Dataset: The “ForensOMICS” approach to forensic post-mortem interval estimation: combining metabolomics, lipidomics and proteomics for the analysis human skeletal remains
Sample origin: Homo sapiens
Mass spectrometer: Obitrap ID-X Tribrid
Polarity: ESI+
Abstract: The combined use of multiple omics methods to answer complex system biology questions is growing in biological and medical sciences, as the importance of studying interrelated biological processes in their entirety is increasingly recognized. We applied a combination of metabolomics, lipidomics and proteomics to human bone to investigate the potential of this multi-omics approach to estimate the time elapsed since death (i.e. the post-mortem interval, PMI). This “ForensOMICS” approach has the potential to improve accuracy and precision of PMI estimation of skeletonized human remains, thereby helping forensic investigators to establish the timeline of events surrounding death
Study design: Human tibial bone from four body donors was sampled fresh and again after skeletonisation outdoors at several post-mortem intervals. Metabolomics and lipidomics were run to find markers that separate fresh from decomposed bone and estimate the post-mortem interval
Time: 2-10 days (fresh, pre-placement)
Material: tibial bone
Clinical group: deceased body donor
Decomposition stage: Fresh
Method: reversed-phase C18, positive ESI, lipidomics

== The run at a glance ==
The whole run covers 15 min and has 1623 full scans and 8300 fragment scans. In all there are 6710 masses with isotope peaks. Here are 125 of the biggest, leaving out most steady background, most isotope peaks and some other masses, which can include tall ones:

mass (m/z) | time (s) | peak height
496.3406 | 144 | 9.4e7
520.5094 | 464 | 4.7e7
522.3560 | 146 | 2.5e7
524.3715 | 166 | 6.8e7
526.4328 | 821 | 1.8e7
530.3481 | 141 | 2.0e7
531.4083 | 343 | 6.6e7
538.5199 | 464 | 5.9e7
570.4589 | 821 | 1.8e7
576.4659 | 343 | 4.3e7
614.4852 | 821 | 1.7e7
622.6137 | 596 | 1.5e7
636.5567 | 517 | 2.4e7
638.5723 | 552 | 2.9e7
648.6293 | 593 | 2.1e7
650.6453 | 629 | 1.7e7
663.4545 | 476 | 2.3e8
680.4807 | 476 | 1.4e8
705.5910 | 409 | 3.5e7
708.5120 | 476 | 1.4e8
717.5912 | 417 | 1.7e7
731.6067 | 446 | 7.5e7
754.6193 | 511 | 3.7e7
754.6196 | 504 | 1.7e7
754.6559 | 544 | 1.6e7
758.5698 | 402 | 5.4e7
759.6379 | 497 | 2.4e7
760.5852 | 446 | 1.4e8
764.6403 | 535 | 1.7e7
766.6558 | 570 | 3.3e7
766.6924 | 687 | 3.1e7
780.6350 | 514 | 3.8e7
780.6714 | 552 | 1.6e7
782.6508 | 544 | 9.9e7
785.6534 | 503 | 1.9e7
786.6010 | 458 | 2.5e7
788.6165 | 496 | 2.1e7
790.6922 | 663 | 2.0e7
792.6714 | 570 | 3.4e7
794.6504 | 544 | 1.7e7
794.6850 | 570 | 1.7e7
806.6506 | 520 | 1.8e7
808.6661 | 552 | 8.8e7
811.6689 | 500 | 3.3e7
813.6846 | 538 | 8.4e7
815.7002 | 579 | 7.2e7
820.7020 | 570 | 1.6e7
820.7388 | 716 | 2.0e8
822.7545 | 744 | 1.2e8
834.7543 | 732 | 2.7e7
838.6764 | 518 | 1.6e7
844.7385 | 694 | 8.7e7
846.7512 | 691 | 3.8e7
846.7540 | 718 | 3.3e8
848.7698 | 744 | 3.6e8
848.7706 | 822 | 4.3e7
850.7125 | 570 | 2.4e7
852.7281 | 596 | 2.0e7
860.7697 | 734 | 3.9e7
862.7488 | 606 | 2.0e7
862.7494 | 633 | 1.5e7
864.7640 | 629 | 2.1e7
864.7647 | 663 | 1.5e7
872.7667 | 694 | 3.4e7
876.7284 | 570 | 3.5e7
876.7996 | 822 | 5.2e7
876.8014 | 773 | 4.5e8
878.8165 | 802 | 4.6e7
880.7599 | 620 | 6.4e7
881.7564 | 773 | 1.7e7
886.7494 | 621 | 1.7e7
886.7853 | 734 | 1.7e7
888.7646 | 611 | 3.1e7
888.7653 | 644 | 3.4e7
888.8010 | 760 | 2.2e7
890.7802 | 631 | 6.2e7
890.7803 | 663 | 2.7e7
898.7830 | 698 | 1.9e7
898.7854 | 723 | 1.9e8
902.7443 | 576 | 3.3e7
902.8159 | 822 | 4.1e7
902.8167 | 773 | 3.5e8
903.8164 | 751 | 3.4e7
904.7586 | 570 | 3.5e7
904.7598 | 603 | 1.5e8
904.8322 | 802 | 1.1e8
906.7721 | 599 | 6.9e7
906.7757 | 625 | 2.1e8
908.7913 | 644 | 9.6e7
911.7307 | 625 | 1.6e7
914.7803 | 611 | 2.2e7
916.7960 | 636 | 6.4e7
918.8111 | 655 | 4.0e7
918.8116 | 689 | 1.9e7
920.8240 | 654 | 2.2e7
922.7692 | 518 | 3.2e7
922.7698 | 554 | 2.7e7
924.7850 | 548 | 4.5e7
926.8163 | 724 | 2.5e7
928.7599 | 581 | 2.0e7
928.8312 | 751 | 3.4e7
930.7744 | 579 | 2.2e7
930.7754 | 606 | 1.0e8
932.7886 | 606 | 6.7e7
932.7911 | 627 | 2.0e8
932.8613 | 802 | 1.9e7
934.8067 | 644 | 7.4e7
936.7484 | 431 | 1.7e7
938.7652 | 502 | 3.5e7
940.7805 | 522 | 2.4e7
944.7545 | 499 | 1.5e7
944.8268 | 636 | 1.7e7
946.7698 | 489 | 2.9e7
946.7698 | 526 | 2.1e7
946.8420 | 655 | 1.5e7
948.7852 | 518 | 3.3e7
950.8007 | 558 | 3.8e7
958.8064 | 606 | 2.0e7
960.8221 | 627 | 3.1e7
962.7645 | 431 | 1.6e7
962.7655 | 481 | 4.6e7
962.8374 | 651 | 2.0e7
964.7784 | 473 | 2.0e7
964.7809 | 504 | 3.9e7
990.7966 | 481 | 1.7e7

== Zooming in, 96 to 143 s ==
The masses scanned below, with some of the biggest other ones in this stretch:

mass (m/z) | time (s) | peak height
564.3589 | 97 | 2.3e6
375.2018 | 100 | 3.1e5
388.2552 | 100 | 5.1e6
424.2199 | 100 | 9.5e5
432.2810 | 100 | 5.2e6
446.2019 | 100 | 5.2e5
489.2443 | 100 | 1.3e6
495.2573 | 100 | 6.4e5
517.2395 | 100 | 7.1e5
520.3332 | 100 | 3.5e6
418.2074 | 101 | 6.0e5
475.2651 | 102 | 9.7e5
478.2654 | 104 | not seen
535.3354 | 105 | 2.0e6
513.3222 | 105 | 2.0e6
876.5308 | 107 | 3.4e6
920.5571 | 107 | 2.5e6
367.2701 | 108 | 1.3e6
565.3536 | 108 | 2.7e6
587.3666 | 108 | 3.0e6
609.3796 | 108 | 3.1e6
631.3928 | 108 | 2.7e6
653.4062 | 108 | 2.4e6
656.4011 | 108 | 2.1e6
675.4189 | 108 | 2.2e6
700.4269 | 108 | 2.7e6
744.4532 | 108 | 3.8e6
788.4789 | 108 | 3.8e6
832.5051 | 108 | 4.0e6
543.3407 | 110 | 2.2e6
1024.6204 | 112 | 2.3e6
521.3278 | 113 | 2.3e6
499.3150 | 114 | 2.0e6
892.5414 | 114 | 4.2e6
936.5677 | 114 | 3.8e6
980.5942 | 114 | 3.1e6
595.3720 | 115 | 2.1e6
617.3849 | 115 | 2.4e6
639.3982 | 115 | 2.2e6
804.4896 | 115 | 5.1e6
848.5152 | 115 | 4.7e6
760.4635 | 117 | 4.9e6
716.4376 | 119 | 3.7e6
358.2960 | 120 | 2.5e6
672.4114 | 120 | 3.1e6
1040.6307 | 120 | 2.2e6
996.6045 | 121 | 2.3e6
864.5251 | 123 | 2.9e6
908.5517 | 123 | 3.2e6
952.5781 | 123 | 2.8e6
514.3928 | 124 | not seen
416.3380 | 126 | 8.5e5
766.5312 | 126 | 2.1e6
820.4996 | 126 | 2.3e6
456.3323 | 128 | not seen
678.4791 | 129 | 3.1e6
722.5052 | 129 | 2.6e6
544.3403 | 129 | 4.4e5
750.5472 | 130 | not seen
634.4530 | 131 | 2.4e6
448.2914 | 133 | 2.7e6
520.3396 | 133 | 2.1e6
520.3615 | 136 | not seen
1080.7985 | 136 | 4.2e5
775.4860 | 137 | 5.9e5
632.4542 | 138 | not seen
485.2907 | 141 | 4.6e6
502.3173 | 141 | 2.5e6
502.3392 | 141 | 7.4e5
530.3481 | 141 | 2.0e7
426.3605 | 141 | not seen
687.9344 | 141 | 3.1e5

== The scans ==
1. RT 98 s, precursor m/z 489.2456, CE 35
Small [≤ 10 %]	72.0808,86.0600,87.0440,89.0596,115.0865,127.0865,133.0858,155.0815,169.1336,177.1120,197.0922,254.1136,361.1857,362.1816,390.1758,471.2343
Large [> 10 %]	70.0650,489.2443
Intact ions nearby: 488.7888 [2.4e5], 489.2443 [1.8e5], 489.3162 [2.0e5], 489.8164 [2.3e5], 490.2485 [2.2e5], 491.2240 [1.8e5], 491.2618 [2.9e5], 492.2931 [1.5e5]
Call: Low-mass fragments fit 169.1336 C9H17N2O+, 155.0815 C7H11N2O2+, 127.0865 C6H11N2O+, 115.0865 C5H11N2O+, 89.0596 C4H9O2+, 87.0440 C4H7O2+, 86.0600 C4H8NO+, 72.0808 C4H10N+, 70.0650 C4H8N+. Often a marker: 89.0596 (polyethylene glycol unit), 70.0650 (proline immonium); isomers are possible. No confident formula. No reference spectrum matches. The spectrum may be mixed.

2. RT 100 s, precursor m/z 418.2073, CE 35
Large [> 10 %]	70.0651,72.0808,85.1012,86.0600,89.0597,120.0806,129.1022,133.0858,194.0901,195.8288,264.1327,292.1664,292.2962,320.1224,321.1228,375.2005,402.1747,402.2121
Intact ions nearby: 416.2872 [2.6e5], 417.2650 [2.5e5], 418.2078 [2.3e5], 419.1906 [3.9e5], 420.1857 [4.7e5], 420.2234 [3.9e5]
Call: Losses from the precursor: HNCO to 375.2005. Low-mass fragments fit 129.1022 C6H13N2O+, 120.0806 C8H10N+, 89.0597 C4H9O2+, 86.0600 C4H8NO+, 85.1012 C6H13+, 72.0808 C4H10N+, 70.0651 C4H8N+. Often a marker: 120.0806 (phenylalanine immonium), 89.0597 (polyethylene glycol unit), 70.0651 (proline immonium); isomers are possible. No confident formula. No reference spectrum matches.

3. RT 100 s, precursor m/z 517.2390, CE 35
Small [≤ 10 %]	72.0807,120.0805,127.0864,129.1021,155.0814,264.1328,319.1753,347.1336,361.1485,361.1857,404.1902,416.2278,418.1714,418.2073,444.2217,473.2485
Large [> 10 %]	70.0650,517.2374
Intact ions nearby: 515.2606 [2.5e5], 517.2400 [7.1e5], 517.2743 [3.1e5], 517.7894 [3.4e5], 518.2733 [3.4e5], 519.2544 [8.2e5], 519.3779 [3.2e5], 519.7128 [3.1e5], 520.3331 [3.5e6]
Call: Losses from the precursor: CO2 to 473.2485. Low-mass fragments fit 155.0814 C7H11N2O2+, 129.1021 C6H13N2O+, 120.0805 C8H10N+, 72.0807 C4H10N+, 70.0650 C4H8N+. Often a marker: 120.0805 (phenylalanine immonium), 70.0650 (proline immonium); isomers are possible. No confident formula. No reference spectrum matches.

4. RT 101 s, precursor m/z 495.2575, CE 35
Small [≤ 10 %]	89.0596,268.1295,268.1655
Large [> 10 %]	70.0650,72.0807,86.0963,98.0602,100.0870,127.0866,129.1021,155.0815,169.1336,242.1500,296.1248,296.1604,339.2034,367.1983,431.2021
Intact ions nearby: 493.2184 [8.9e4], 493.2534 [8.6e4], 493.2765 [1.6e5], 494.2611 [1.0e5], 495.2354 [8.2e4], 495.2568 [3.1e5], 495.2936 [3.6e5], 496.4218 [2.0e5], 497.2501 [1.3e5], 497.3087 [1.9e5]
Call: Low-mass fragments fit 169.1336 C9H17N2O+, 155.0815 C7H11N2O2+, 129.1021 C6H13N2O+, 127.0866 C6H11N2O+, 98.0602 C5H8NO+, 89.0596 C4H9O2+, 86.0963 C5H12N+, 72.0807 C4H10N+, 70.0650 C4H8N+. Often a marker: 86.0963 (leucine or isoleucine immonium), 70.0650 (proline immonium); isomers are possible. No confident formula. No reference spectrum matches. The spectrum may be mixed.

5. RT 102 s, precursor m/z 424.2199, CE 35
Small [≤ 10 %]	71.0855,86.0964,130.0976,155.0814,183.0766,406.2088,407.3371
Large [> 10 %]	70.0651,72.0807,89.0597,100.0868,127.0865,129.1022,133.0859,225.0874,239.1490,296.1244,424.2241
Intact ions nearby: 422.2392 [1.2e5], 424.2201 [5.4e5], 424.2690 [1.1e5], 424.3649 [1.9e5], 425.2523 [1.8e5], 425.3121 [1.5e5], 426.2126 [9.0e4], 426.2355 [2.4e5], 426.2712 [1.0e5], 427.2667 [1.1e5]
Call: Tentative composition C19H30N5O6+. A better scan would help confirm this.
Peak formulas, by exact mass: m/z 70.0651 C4H8N+; m/z 71.0855 C5H11+; m/z 72.0807 C4H10N+; m/z 86.0964 C5H12N+; m/z 89.0597 C4H9O2+; m/z 100.0868 C4H10N3+; m/z 127.0865 C6H11N2O+; m/z 129.1022 C6H13N2O+; m/z 130.0976 C5H12N3O+; m/z 155.0814 C7H11N2O2+; m/z 183.0766 C8H11N2O3+; m/z 225.0874 C10H13N2O4+; m/z 296.1244 C13H18N3O5+; m/z 406.2088 C19H28N5O5+

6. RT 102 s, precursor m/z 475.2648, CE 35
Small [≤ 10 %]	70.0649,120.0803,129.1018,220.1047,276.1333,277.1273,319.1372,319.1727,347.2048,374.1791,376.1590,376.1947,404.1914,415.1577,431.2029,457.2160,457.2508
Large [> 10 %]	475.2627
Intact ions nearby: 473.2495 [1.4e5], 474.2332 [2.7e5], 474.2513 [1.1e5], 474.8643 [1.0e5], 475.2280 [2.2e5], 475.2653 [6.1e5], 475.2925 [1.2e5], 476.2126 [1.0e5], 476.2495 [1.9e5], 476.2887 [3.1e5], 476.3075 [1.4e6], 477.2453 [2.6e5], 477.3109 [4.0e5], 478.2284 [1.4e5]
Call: Low-mass fragments fit 120.0803 C8H10N+, 70.0649 C4H8N+. Often a marker: 120.0803 (phenylalanine immonium), 70.0649 (proline immonium); isomers are possible. No confident formula. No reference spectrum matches.

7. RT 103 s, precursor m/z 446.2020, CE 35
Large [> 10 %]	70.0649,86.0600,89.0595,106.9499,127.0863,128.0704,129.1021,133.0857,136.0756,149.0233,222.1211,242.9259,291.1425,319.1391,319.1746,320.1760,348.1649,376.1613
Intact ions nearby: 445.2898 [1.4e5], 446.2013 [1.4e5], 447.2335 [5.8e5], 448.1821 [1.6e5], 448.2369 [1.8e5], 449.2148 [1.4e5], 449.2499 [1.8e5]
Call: Tentative composition C19H29N5NaO6+. This ion alone may not settle the call.
Peak formulas, by exact mass: m/z 70.0649 C4H8N+; m/z 86.0600 C4H8NO+; m/z 89.0595 C4H9O2+; m/z 127.0863 C6H11N2O+; m/z 128.0704 C6H10NO2+; m/z 129.1021 C6H13N2O+; m/z 136.0756 C8H10NO+; m/z 149.0233 C8H5O3+; m/z 222.1211 C9H17N3NaO2+; m/z 291.1425 C12H20N4NaO3+; m/z 376.1613 C17H22N5O5+

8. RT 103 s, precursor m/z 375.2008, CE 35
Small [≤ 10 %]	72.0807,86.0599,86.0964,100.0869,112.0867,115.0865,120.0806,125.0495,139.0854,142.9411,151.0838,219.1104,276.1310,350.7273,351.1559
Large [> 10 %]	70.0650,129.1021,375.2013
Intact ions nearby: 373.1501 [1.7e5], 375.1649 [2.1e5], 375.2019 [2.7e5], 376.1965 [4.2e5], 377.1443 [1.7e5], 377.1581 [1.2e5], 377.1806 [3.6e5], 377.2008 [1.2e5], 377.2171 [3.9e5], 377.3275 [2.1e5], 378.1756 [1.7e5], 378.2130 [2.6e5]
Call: Low-mass fragments fit 120.0806 C8H10N+, 115.0865 C5H11N2O+, 112.0867 C5H10N3+, 86.0964 C5H12N+, 86.0599 C4H8NO+, 72.0807 C4H10N+, 70.0650 C4H8N+. Often a marker: 120.0806 (phenylalanine immonium), 86.0964 (leucine or isoleucine immonium), 70.0650 (proline immonium); isomers are possible. No confident formula. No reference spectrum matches.

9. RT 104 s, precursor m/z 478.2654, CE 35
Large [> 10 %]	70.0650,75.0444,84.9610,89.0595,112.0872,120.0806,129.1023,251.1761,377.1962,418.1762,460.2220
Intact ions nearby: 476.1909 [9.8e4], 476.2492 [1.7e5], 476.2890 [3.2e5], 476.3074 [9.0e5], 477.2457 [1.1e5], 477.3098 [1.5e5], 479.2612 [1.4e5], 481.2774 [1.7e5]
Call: Low-mass fragments fit 129.1023 C6H13N2O+, 120.0806 C8H10N+, 89.0595 C4H9O2+, 75.0444 C3H7O2+, 70.0650 C4H8N+. Often a marker: 120.0806 (phenylalanine immonium), 89.0595 (polyethylene glycol unit), 70.0650 (proline immonium); isomers are possible. No confident formula. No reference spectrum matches.

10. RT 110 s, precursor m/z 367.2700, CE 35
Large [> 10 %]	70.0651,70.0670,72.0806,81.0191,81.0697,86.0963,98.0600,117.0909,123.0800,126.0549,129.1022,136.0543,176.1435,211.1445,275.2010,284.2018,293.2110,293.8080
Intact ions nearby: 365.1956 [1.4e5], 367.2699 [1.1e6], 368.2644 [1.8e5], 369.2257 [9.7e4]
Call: Ranked ion formulas (unconfirmed): C19H35N4O3+ 0.61. Top candidate: [M+H]+ of C19H34N4O3. If C19H35N4O3+: fragment formulas: 211.1445 C11H19N2O2+, 176.1435 C12H18N+, 129.1022 C6H13N2O+, 126.0549 C6H8NO2+, 123.0800 C8H11O+, 117.0909 C6H13O2+, 98.0600 C5H8NO+, 86.0963 C5H12N+, 81.0697 C6H9+, 72.0806 C4H10N+, 70.0651 C4H8N+. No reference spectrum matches.

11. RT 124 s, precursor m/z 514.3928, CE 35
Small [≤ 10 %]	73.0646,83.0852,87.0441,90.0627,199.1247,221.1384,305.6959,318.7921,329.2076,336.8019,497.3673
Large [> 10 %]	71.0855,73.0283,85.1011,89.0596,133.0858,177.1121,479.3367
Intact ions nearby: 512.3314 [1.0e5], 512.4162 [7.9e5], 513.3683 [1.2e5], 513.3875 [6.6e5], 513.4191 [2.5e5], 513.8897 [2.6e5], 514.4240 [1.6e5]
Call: Ion C25H56NO9+, likely [M+NH4]+ of C25H52O9; structure open. A better scan would help confirm this.
Possible structures for C25H52O9 [M+NH4]+ (probability): CCCCCCCCCOCCOCCOCCOCCOCCOCCOCCOCCO: 0.45; none of these: 0.55
Peak formulas, by exact mass: m/z 71.0855 C5H11+; m/z 73.0283 C3H5O2+; m/z 73.0646 C4H9O+; m/z 83.0852 C6H11+; m/z 85.1011 C6H13+; m/z 87.0441 C4H7O2+; m/z 89.0596 C4H9O2+; m/z 177.1121 C8H17O4+; m/z 221.1384 C10H21O5+; m/z 497.3673 C25H53O9+

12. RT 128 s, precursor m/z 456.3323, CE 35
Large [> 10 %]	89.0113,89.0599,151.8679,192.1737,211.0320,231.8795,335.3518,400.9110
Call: Tentative composition C25H46NO6+.

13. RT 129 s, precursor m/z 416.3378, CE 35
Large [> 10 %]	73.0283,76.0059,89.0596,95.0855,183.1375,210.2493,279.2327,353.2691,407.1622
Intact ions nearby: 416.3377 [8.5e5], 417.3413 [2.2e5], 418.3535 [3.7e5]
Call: Tentative composition C23H46NO5+.
Possible structures for C23H42O5 [M+NH4]+ (probability): diethyl 2,2,14,14-tetramethyl-8-oxopentadecanedioate, CCOC(=O)C(C)(C)CCCCCC(=O)CCCCCC(C)(C)C(=O)OCC: 0.22; diethyl 2,2,12,12-tetramethyl-8-oxopentadecanedioate, CCOC(=O)CCC(C)(C)CCCC(=O)CCCCCC(C)(C)C(=O)OCC: 0.07; diethyl 2-(1-hydroxyhexadecylidene)propanedioate, CCCCCCCCCCCCCCCC(O)=C(C(=O)OCC)C(=O)OCC: 0.05; diethyl 3,3,13,13-tetramethyl-8-oxopentadecanedioate, CCOC(=O)CC(C)(C)CCCCC(=O)CCCCC(C)(C)CC(=O)OCC: 0.04; none of these: 0.62
Peak formulas, by exact mass: m/z 73.0283 C3H5O2+; m/z 95.0855 C7H11+; m/z 183.1375 C11H19O2+; m/z 353.2691 C21H37O4+

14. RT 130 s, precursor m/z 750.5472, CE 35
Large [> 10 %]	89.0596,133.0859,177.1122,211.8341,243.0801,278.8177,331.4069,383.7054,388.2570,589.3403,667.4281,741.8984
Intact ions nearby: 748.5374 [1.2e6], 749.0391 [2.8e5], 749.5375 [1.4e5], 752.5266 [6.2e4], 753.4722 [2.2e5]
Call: Tentative composition C43H77NO7P+. A better scan would help confirm this.

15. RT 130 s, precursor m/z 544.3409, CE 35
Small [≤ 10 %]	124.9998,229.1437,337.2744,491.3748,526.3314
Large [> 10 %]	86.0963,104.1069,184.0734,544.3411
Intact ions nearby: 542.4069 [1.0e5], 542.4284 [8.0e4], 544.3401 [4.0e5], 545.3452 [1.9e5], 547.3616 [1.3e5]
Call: Lipid: LPC 20:4 (C28H50NO7P, [M+H]+). Double-bond position and branching are not determined.
Peak formulas, by exact mass: m/z 86.0963 C5H12N+; m/z 104.1069 C5H14NO+; m/z 124.9998 C2H6O4P+; m/z 184.0734 C5H15NO4P+; m/z 229.1437 C12H21O4+; m/z 337.2744 C21H37O3+; m/z 526.3314 C28H49NO6P+; m/z 544.3411 C28H51NO7P+ precursor

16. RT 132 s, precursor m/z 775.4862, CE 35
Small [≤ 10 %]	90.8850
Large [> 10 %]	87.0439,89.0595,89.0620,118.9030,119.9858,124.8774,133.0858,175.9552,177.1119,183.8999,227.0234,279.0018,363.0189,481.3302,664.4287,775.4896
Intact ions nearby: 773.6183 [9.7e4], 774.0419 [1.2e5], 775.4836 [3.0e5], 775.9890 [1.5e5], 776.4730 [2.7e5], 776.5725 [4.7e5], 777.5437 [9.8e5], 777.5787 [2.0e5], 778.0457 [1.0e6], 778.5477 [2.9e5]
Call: Low-mass fragments fit 89.0595 C4H9O2+, 87.0439 C4H7O2+. Often a marker: 89.0595 (polyethylene glycol unit); isomers are possible. No confident formula. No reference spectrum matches.

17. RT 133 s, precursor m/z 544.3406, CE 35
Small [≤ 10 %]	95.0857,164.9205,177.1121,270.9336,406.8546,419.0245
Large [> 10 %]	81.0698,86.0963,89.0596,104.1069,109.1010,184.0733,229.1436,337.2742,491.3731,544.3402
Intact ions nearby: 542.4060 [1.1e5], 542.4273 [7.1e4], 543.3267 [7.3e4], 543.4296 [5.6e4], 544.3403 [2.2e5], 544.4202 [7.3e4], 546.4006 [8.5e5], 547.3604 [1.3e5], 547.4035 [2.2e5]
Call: Fragments are those of a lysophosphatidylcholine. Mass fits LPC 20:4, C28H50NO7P, as [M+H]+. Double-bond position and branching are not determined.
Peak formulas, by exact mass: m/z 81.0698 C6H9+; m/z 86.0963 C5H12N+; m/z 95.0857 C7H11+; m/z 104.1069 C5H14NO+; m/z 109.1010 C8H13+; m/z 184.0733 C5H15NO4P+; m/z 229.1436 C12H21O4+; m/z 337.2742 C21H37O3+; m/z 544.3402 C28H51NO7P+ precursor

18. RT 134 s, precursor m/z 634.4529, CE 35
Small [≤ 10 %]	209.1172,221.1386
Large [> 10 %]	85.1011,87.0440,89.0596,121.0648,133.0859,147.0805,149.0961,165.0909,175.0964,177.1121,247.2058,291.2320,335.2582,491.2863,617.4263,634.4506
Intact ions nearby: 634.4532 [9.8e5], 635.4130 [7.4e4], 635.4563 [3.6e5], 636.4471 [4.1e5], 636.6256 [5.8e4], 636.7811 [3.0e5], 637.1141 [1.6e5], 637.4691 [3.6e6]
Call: [M+NH4]+, C33H60O10, CCCCCCCCCc1ccc(OCCOCCOCCOCCOCCOCCOCCOCCOCCO)cc1, Nonoxynol-9 [level 2] Regioisomers cannot be ruled out by MS2. Belongs to Phenol ethers.
Peak formulas, by exact mass: m/z 85.1011 C6H13+ from *CCCCCC; m/z 87.0440 C4H7O2+; m/z 89.0596 C4H9O2+ from *CCOCCO; m/z 121.0648 C8H9O+; m/z 147.0805 C10H11O+; m/z 149.0961 C10H13O+; m/z 165.0909 C10H13O2+; m/z 175.0964 C8H15O4+; m/z 177.1121 C8H17O4+ from *CCOCCOCCOCCO; m/z 209.1172 C12H17O3+; m/z 221.1386 C10H21O5+ from *CCOCCOCCOCCOCCO; m/z 247.2058 C17H27O+ from *CCOc1ccc(CCCCCCCCC)cc1; m/z 291.2320 C19H31O2+ from *CCOCCOc1ccc(CCCCCCCCC)cc1; m/z 335.2582 C21H35O3+ from *CCOCCOCCOc1ccc(CCCCCCCCC)cc1; m/z 491.2863 C24H43O10+ from *c1ccc(OCCOCCOCCOCCOCCOCCOCCOCCOCCO)cc1; m/z 617.4263 C33H61O10+; m/z 634.4506 C33H64NO10+ precursor

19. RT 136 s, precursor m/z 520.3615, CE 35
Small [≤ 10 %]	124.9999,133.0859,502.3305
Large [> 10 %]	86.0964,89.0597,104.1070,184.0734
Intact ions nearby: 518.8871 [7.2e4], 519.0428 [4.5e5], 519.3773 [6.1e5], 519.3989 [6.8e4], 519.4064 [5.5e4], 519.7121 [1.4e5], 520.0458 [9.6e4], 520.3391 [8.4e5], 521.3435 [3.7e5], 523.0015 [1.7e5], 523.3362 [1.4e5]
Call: Low-mass fragments fit 104.1070 C5H14NO+, 89.0597 C4H9O2+, 86.0964 C5H12N+. Often a marker: 104.1070 (choline); isomers are possible. Ranked ion formulas (unconfirmed): C28H51NNaO6+ 0.23; C30H50NO6+ 0.17. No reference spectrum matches.

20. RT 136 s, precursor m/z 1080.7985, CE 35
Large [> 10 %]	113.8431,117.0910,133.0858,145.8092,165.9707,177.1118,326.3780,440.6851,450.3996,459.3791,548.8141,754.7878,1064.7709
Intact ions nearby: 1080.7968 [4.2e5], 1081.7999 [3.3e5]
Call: Tentative composition C54H114NO19+. This spectrum alone may not be enough to confirm it.
Peak formulas, by exact mass: m/z 117.0910 C6H13O2+; m/z 177.1118 C8H17O4+; m/z 326.3780 C22H48N+; m/z 1064.7709 C53H110NO19+

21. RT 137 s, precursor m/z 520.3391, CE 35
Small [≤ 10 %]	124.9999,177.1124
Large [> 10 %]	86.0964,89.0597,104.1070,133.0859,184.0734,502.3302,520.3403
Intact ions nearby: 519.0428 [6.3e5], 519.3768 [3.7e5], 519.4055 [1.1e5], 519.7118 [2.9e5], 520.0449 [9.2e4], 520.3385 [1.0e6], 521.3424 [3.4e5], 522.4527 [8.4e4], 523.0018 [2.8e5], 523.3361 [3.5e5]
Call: Level 3: LPC 18:2 | C26H50NO7P | [M+H]+.
Peak formulas, by exact mass: m/z 86.0964 C5H12N+; m/z 104.1070 C5H14NO+; m/z 124.9999 C2H6O4P+; m/z 184.0734 C5H15NO4P+; m/z 502.3302 C26H49NO6P+; m/z 520.3403 C26H51NO7P+ precursor

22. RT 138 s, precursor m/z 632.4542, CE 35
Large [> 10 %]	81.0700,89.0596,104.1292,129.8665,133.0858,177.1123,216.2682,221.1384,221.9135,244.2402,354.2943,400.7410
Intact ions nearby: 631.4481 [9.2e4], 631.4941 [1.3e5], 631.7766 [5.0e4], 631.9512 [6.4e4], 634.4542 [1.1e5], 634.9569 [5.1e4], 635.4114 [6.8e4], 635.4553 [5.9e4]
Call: Low-mass fragments fit 89.0596 C4H9O2+, 81.0700 C6H9+. Often a marker: 89.0596 (polyethylene glycol unit); isomers are possible. Ranked ion formulas (unconfirmed): C34H66NO7S+ 0.39. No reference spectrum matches.

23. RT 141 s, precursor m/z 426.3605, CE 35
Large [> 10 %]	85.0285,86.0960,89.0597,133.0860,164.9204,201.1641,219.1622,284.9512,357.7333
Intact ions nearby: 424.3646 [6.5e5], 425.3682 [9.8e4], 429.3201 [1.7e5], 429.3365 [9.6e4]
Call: Tentatively the lipid CAR 18:1 (C25H48NO4, [M]+). A better scan would help confirm this.
Peak formulas, by exact mass: m/z 85.0285 C4H5O2+; m/z 86.0960 C5H12N+; m/z 201.1641 C15H21+; m/z 219.1622 C14H21NO+•

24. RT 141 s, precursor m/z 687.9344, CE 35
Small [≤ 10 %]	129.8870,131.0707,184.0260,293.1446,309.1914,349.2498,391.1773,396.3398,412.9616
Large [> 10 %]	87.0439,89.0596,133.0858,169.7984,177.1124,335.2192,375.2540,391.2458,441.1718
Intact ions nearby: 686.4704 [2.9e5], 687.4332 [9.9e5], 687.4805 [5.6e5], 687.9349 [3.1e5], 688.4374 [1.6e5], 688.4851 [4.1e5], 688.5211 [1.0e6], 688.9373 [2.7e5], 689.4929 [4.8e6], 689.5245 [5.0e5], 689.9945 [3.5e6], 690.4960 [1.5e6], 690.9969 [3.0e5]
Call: Low-mass fragments fit 131.0707 C6H11O3+, 89.0596 C4H9O2+, 87.0439 C4H7O2+. Often a marker: 89.0596 (polyethylene glycol unit); isomers are possible. No confident formula. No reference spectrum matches. The spectrum may be mixed.

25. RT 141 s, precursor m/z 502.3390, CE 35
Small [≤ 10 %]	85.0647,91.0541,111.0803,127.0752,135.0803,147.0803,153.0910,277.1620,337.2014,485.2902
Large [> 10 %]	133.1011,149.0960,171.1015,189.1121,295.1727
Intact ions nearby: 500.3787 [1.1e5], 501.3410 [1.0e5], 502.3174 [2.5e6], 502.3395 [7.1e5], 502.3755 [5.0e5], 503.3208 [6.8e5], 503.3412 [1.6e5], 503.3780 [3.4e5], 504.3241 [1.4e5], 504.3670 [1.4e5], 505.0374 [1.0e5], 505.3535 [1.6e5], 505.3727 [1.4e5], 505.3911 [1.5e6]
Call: Low-mass fragments fit 149.0960 C10H13O+, 91.0541 C7H7+. No confident formula. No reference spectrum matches. The spectrum may be mixed.

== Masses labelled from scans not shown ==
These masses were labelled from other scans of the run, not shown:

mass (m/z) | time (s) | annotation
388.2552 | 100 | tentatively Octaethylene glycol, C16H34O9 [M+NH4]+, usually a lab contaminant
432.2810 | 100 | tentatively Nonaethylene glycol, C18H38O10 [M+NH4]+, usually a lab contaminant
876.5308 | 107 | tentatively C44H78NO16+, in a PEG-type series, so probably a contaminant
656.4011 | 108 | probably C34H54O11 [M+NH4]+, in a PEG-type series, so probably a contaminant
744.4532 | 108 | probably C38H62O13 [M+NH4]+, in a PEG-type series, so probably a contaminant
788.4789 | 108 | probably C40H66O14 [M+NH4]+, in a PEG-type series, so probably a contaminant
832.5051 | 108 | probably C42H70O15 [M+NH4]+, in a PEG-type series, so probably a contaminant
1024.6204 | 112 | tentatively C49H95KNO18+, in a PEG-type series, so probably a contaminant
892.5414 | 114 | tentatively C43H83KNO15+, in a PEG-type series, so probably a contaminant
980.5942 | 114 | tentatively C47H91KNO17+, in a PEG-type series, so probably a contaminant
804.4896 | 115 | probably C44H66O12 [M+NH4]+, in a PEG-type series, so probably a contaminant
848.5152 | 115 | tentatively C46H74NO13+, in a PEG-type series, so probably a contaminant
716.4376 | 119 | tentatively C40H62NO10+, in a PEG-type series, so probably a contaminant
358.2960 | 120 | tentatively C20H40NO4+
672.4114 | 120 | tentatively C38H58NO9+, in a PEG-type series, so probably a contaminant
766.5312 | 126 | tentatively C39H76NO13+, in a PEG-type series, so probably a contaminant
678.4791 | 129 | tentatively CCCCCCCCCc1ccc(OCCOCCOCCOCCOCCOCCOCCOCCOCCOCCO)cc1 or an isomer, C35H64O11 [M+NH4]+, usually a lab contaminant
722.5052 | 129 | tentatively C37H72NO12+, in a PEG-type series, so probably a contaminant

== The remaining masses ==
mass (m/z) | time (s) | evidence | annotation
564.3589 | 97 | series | likely a PEG-type polymer or detergent, one of a series with steps of C2H4O
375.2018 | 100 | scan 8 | not assigned
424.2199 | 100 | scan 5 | tentatively C19H30N5O6+
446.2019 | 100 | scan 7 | tentatively C19H29N5NaO6+
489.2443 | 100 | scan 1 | not assigned
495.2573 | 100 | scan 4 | not assigned
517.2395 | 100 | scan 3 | not assigned
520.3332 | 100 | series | likely a PEG-type polymer or detergent, one of a series with steps of C2H4O
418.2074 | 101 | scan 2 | not assigned
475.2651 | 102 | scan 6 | not assigned
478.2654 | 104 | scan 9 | not assigned
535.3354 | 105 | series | likely a PEG-type polymer or detergent, one of a series with steps of C2H4O
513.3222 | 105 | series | likely a PEG-type polymer or detergent, one of a series with steps of C2H4O
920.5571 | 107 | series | likely a PEG-type polymer or detergent, one of a series with steps of C2H4O
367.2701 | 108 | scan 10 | not assigned
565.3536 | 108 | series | likely a PEG-type polymer or detergent, one of a series with steps of C2H4O
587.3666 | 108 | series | likely a PEG-type polymer or detergent, one of a series with steps of C2H4O
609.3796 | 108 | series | likely a PEG-type polymer or detergent, one of a series with steps of C2H4O
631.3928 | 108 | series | likely a PEG-type polymer or detergent, one of a series with steps of C2H4O
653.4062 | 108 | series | likely a PEG-type polymer or detergent, one of a series with steps of C2H4O
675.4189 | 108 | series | likely a PEG-type polymer or detergent, one of a series with steps of C2H4O
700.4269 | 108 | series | likely a PEG-type polymer or detergent, one of a series with steps of C2H4O
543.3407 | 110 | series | likely a PEG-type polymer or detergent, one of a series with steps of C2H4O
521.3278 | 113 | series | likely a PEG-type polymer or detergent, one of a series with steps of C2H4O
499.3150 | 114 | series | likely a PEG-type polymer or detergent, one of a series with steps of C2H4O
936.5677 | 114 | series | likely a PEG-type polymer or detergent, one of a series with steps of C2H4O
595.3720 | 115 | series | likely a PEG-type polymer or detergent, one of a series with steps of C2H4O
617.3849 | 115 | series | likely a PEG-type polymer or detergent, one of a series with steps of C2H4O
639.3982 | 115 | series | likely a PEG-type polymer or detergent, one of a series with steps of C2H4O
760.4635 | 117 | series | likely a PEG-type polymer or detergent, one of a series with steps of C2H4O
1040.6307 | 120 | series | likely a PEG-type polymer or detergent, one of a series with steps of C2H4O
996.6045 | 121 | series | likely a PEG-type polymer or detergent, one of a series with steps of C2H4O
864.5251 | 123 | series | likely a PEG-type polymer or detergent, one of a series with steps of C2H4O
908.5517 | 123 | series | likely a PEG-type polymer or detergent, one of a series with steps of C2H4O
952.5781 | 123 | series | likely a PEG-type polymer or detergent, one of a series with steps of C2H4O
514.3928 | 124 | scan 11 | probably C25H52O9 [M+NH4]+ (not in the survey scan, so doubtful)
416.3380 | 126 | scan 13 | tentatively C23H46NO5+
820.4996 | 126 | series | likely a PEG-type polymer or detergent, one of a series with steps of C2H4O
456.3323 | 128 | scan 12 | tentatively C25H46NO6+ (not in the survey scan, so doubtful)
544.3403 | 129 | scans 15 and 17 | LPC 20:4, C28H50NO7P [M+H]+
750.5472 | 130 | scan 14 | tentatively C43H77NO7P+ (not in the survey scan, so doubtful)
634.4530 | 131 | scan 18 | putatively Nonoxynol-9, C33H60O10 [M+NH4]+, usually a lab contaminant
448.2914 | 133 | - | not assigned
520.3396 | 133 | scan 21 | LPC 18:2, C26H50NO7P [M+H]+
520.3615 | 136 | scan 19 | not assigned
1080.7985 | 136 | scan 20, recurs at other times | tentatively C54H114NO19+ (perhaps background, or a peak's tail)
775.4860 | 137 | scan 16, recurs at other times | not assigned (perhaps background, or a peak's tail)
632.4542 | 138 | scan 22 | not assigned
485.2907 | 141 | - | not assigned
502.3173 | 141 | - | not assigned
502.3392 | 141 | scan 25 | not assigned
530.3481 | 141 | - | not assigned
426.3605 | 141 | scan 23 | tentatively CAR 18:1, C25H48NO4 [M]+ (not in the survey scan, so doubtful)
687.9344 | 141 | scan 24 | not assigned